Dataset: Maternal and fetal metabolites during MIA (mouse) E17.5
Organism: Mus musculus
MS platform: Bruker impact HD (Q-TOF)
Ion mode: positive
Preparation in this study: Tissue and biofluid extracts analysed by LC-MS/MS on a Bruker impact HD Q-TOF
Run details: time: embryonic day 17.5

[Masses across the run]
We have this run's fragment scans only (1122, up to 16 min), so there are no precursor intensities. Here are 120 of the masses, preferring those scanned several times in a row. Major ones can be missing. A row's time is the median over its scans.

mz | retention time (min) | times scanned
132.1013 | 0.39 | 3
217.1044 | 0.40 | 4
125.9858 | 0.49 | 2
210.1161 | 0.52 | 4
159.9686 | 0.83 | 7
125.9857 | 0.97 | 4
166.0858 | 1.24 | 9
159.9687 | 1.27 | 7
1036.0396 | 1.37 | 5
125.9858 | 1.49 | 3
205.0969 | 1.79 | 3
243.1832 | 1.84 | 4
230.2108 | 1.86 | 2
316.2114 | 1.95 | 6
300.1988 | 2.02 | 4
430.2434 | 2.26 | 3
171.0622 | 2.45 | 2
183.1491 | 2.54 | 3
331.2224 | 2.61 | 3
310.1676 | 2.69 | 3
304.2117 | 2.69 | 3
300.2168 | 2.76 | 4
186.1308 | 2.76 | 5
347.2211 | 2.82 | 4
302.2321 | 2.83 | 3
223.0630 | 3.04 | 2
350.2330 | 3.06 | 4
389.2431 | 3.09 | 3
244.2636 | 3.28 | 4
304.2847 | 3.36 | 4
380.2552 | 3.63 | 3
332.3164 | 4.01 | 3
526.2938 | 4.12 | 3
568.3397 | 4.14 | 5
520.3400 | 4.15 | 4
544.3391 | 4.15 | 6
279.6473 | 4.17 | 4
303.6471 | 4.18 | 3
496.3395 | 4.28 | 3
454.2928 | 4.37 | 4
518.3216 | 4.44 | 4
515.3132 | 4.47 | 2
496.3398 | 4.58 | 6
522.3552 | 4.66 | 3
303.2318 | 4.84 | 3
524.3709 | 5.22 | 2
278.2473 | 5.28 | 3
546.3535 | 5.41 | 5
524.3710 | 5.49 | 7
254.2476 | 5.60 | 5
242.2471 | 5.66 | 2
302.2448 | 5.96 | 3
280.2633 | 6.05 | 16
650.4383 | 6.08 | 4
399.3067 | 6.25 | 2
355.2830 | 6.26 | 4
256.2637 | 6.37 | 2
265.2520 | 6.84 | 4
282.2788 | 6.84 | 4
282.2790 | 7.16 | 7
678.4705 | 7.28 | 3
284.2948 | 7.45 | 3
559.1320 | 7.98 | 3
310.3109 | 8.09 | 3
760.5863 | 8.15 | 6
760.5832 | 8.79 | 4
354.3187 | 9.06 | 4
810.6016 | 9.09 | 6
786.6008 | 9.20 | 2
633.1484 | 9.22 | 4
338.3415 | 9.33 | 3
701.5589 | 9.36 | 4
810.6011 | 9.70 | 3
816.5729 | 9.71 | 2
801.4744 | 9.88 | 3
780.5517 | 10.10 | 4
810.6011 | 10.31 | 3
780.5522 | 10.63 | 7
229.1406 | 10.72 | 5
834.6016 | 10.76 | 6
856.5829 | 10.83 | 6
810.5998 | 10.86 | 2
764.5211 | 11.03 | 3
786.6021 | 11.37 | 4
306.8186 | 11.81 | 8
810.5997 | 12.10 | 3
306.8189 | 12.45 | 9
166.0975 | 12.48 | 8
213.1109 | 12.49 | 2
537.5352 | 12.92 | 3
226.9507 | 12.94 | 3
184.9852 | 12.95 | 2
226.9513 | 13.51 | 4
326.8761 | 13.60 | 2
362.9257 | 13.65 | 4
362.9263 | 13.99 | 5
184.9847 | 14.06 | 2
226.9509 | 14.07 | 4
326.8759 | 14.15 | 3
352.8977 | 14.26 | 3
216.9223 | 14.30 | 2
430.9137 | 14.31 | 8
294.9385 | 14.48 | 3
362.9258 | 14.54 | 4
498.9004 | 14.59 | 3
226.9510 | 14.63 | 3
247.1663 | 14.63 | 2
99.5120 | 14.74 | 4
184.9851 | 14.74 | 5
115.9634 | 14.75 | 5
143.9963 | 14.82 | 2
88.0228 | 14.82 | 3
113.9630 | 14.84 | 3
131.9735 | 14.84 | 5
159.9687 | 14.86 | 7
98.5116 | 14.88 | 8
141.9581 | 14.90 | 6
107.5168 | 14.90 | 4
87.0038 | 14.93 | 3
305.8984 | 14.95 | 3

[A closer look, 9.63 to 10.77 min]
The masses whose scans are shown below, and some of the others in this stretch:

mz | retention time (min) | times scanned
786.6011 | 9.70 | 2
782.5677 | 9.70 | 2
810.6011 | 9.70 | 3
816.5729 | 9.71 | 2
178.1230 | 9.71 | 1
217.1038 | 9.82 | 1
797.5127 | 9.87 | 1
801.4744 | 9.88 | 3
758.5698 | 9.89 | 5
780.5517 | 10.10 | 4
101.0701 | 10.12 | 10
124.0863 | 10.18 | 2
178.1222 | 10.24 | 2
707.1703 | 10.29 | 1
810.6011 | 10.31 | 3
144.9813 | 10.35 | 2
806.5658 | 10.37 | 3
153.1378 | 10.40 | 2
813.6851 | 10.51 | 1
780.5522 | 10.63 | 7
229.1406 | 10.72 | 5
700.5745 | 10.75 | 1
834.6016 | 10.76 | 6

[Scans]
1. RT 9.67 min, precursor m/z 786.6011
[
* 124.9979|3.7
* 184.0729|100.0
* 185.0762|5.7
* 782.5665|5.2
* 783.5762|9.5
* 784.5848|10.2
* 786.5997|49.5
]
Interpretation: Level 3: PC 36:2 | C44H84NO8P | [M+H]+.
Peak assignments: 184.0729 C5H15NO4P+ | 786.5997 precursor

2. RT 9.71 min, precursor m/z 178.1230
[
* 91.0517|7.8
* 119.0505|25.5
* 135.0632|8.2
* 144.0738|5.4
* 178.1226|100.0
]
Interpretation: Ion formula C11H16NO+; adduct and structure open.
Peak assignments: 119.0505 C8H7O+ (C3H9N lost) | 178.1226 precursor

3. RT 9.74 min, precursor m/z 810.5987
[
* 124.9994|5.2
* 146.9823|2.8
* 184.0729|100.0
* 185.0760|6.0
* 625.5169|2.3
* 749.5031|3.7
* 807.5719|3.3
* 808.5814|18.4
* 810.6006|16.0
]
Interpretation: Ion C46H85NO8P+, likely [M+H]+ of C46H84NO8P; structure open. Class: Glycerophospholipids.
Peak assignments: 124.9994 C2H6O4P+ | 184.0729 C5H15NO4P+ | 810.6006 precursor

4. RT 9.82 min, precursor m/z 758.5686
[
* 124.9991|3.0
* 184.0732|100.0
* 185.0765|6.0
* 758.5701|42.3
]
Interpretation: A weak lead: PC 34:2, C42H80NO8P, [M+H]+.
Peak assignments: 184.0732 C5H15NO4P+ | 758.5701 precursor

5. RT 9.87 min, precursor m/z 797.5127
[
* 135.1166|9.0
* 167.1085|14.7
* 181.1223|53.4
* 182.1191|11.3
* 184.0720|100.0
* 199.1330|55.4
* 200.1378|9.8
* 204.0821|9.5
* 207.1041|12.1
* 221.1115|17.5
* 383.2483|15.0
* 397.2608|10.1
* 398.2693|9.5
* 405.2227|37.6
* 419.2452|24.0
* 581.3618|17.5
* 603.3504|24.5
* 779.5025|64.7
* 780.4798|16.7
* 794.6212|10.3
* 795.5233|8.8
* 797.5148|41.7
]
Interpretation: Losses from the precursor: H2O to 779.5025. No confident formula. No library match.

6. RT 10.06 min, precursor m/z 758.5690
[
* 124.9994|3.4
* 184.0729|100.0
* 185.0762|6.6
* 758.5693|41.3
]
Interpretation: A weak lead: PC 34:2, C42H80NO8P, [M+H]+.
Peak assignments: 184.0729 C5H15NO4P+ | 758.5693 precursor

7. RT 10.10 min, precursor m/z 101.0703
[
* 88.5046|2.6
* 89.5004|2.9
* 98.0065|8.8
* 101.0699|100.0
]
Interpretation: Ion formula probably C4H9N2O+. A better scan would help confirm this.

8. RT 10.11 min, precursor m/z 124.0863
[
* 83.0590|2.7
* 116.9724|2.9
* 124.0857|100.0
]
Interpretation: Ion formula probably C6H10N3+. A better scan would help confirm this.

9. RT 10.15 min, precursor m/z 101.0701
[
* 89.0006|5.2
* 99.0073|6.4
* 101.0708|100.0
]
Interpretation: Ion formula probably C4H9N2O+. A better scan would help confirm this.

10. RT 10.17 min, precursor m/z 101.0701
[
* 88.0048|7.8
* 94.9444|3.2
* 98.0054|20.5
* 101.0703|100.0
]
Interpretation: Ion formula probably C4H9N2O+. A better scan would help confirm this.

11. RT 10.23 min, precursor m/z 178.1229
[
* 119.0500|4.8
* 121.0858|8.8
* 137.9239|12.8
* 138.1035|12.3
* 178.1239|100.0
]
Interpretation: Ion formula probably C11H16NO+.

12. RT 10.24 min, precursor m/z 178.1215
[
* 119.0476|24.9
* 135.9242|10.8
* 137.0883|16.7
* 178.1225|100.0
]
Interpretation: Ion formula probably C11H16NO+. A better scan would help confirm this.

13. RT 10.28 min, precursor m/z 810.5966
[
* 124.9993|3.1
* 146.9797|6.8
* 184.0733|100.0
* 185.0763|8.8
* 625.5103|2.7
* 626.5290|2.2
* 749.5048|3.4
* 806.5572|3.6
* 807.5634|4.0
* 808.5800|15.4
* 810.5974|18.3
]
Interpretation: Ion C46H85NO8P+, likely [M+H]+ of C46H84NO8P; structure open.
Peak assignments: 184.0733 C5H15NO4P+ | 810.5974 precursor

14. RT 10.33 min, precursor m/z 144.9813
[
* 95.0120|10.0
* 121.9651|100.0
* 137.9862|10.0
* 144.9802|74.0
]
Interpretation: Ion formula probably C2H7ClO3P+. Some main peaks are unassigned, so the spectrum may be mixed.

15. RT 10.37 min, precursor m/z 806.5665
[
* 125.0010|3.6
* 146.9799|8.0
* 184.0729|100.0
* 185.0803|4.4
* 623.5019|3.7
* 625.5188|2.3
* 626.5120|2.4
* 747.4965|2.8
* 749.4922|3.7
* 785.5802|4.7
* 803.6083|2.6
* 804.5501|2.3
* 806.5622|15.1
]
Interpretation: Ion C46H81NO8P+, likely [M+H]+ of C46H80NO8P; structure open.
Peak assignments: 184.0729 C5H15NO4P+ | 185.0803 C9H13O4+ | 806.5622 precursor

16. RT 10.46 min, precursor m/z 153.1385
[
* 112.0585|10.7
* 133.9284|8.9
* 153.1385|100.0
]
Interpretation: Ion formula probably C9H17N2+. A better scan would help confirm this.

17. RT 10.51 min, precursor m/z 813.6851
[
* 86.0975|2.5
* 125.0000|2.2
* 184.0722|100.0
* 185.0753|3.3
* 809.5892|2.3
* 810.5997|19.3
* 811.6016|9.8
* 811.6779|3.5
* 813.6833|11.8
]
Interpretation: Lipid: SM 42:2;O2 (C47H93N2O6P, [M+H]+). Only the total of carbons and double bonds is known.
Peak assignments: 184.0722 C5H15NO4P+ | 813.6833 precursor

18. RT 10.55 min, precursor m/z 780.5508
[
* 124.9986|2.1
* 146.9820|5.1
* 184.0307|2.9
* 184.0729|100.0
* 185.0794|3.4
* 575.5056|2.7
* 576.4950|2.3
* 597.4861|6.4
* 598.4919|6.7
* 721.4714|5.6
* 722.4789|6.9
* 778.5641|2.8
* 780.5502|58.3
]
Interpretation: Ion formula probably C42H80NNaO8P+.
Peak assignments: 146.9820 C2H5NaO4P+ | 722.4789 C38H70NNaO8P+ (C4H10 lost) | 780.5502 precursor

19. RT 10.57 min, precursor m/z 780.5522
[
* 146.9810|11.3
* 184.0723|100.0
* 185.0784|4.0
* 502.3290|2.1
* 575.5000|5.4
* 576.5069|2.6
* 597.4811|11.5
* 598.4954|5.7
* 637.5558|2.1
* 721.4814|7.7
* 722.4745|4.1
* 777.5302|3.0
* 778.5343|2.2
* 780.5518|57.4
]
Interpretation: Ion formula probably C42H80NNaO8P+.
Peak assignments: 146.9810 C2H5NaO4P+ | 721.4814 C39H71NaO8P+ (C3H9N lost) | 722.4745 C38H70NNaO8P+ (C4H10 lost) | 780.5518 precursor

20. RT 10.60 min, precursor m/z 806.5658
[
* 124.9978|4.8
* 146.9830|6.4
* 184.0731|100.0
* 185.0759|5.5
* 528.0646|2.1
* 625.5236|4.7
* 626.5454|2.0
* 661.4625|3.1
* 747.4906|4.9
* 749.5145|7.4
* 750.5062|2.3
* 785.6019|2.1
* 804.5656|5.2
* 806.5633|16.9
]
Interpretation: Probably PC 38:6, C46H80NO8P, as [M+H]+. A better scan would help confirm this.
Peak assignments: 146.9830 C4H4O4P+ | 184.0731 C5H15NO4P+ | 625.5236 C41H69O4+ | 747.4906 C43H72O8P+ (C3H9N lost) | 749.5145 C43H74O8P+ (C3H7N lost) | 806.5633 precursor

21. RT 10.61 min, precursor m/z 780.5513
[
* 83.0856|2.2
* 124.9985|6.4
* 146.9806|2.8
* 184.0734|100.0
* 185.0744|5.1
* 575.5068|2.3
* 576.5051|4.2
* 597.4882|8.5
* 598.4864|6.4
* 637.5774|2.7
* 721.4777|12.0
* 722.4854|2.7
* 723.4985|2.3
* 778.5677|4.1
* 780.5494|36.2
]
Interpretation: Ion formula probably C42H80NNaO8P+.
Peak assignments: 721.4777 C39H71NaO8P+ (C3H9N lost) | 780.5494 precursor

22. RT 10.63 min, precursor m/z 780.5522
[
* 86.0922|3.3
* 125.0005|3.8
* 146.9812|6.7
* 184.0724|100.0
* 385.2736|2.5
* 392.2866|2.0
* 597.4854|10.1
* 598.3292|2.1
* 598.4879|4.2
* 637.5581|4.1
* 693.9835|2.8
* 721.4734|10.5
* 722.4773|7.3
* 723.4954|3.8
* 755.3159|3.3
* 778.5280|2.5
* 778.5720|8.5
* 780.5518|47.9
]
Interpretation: Ion formula probably C42H80NNaO8P+.
Peak assignments: 146.9812 C2H5NaO4P+ | 721.4734 C39H71NaO8P+ (C3H9N lost) | 722.4773 C38H70NNaO8P+ (C4H10 lost) | 780.5518 precursor

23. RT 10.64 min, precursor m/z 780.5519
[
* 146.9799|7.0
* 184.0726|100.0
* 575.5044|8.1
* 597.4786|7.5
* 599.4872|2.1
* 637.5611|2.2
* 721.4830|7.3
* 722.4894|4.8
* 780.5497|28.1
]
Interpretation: Ion formula probably C42H80NNaO8P+. Class: Glycerophospholipids.
Peak assignments: 721.4830 C39H71NaO8P+ (C3H9N lost) | 780.5497 precursor

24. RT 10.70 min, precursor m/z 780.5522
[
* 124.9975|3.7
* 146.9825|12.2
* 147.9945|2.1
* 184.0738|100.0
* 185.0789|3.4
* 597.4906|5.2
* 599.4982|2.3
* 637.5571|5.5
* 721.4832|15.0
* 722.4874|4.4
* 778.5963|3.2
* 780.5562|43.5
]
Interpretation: Ion formula probably C42H80NNaO8P+. Class: Glycerophospholipids.
Peak assignments: 146.9825 C2H5NaO4P+ | 597.4906 C39H65O4+ | 721.4832 C39H71NaO8P+ (C3H9N lost) | 780.5562 precursor

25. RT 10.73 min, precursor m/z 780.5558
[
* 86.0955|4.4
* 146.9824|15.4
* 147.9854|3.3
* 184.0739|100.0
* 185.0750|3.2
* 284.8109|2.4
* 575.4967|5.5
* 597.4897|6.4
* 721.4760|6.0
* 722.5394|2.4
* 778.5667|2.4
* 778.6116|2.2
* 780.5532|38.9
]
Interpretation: Ion formula probably C42H80NNaO8P+.
Peak assignments: 86.0955 C5H12N+ | 146.9824 C2H5NaO4P+ | 721.4760 C39H71NaO8P+ (C3H9N lost) | 780.5532 precursor

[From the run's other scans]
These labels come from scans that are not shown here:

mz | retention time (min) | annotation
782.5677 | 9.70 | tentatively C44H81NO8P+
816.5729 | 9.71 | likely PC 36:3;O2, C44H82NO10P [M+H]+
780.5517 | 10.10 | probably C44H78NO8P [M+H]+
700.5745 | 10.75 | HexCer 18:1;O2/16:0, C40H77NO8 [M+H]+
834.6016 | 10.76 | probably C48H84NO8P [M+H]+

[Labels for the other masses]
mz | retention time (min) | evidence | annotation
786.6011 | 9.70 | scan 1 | PC 36:2, C44H84NO8P [M+H]+
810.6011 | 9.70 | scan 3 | probably C46H84NO8P [M+H]+
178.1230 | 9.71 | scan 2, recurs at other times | C11H16NO+ (perhaps background, or a peak's tail)
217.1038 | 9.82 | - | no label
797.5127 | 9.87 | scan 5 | no label
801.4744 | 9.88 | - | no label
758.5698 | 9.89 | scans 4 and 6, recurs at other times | tentatively PC 34:2, C42H80NO8P [M+H]+ (perhaps background, or a peak's tail)
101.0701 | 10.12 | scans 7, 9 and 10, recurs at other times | tentatively C4H9N2O+ (perhaps background, or a peak's tail)
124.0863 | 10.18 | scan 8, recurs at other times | tentatively C6H10N3+ (perhaps background, or a peak's tail)
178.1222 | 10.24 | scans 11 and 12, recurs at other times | tentatively C11H16NO+ (perhaps background, or a peak's tail)
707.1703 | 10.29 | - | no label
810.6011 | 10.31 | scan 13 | probably C46H84NO8P [M+H]+
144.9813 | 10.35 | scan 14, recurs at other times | tentatively C2H7ClO3P+ (the spectrum may be mixed) (perhaps background, or a peak's tail)
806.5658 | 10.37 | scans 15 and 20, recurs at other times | likely PC 38:6, C46H80NO8P [M+H]+ (perhaps background, or a peak's tail)
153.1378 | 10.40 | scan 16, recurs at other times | tentatively C9H17N2+ (perhaps background, or a peak's tail)
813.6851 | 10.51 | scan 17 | SM 42:2;O2, C47H93N2O6P [M+H]+
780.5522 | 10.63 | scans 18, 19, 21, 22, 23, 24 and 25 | tentatively C42H80NNaO8P+
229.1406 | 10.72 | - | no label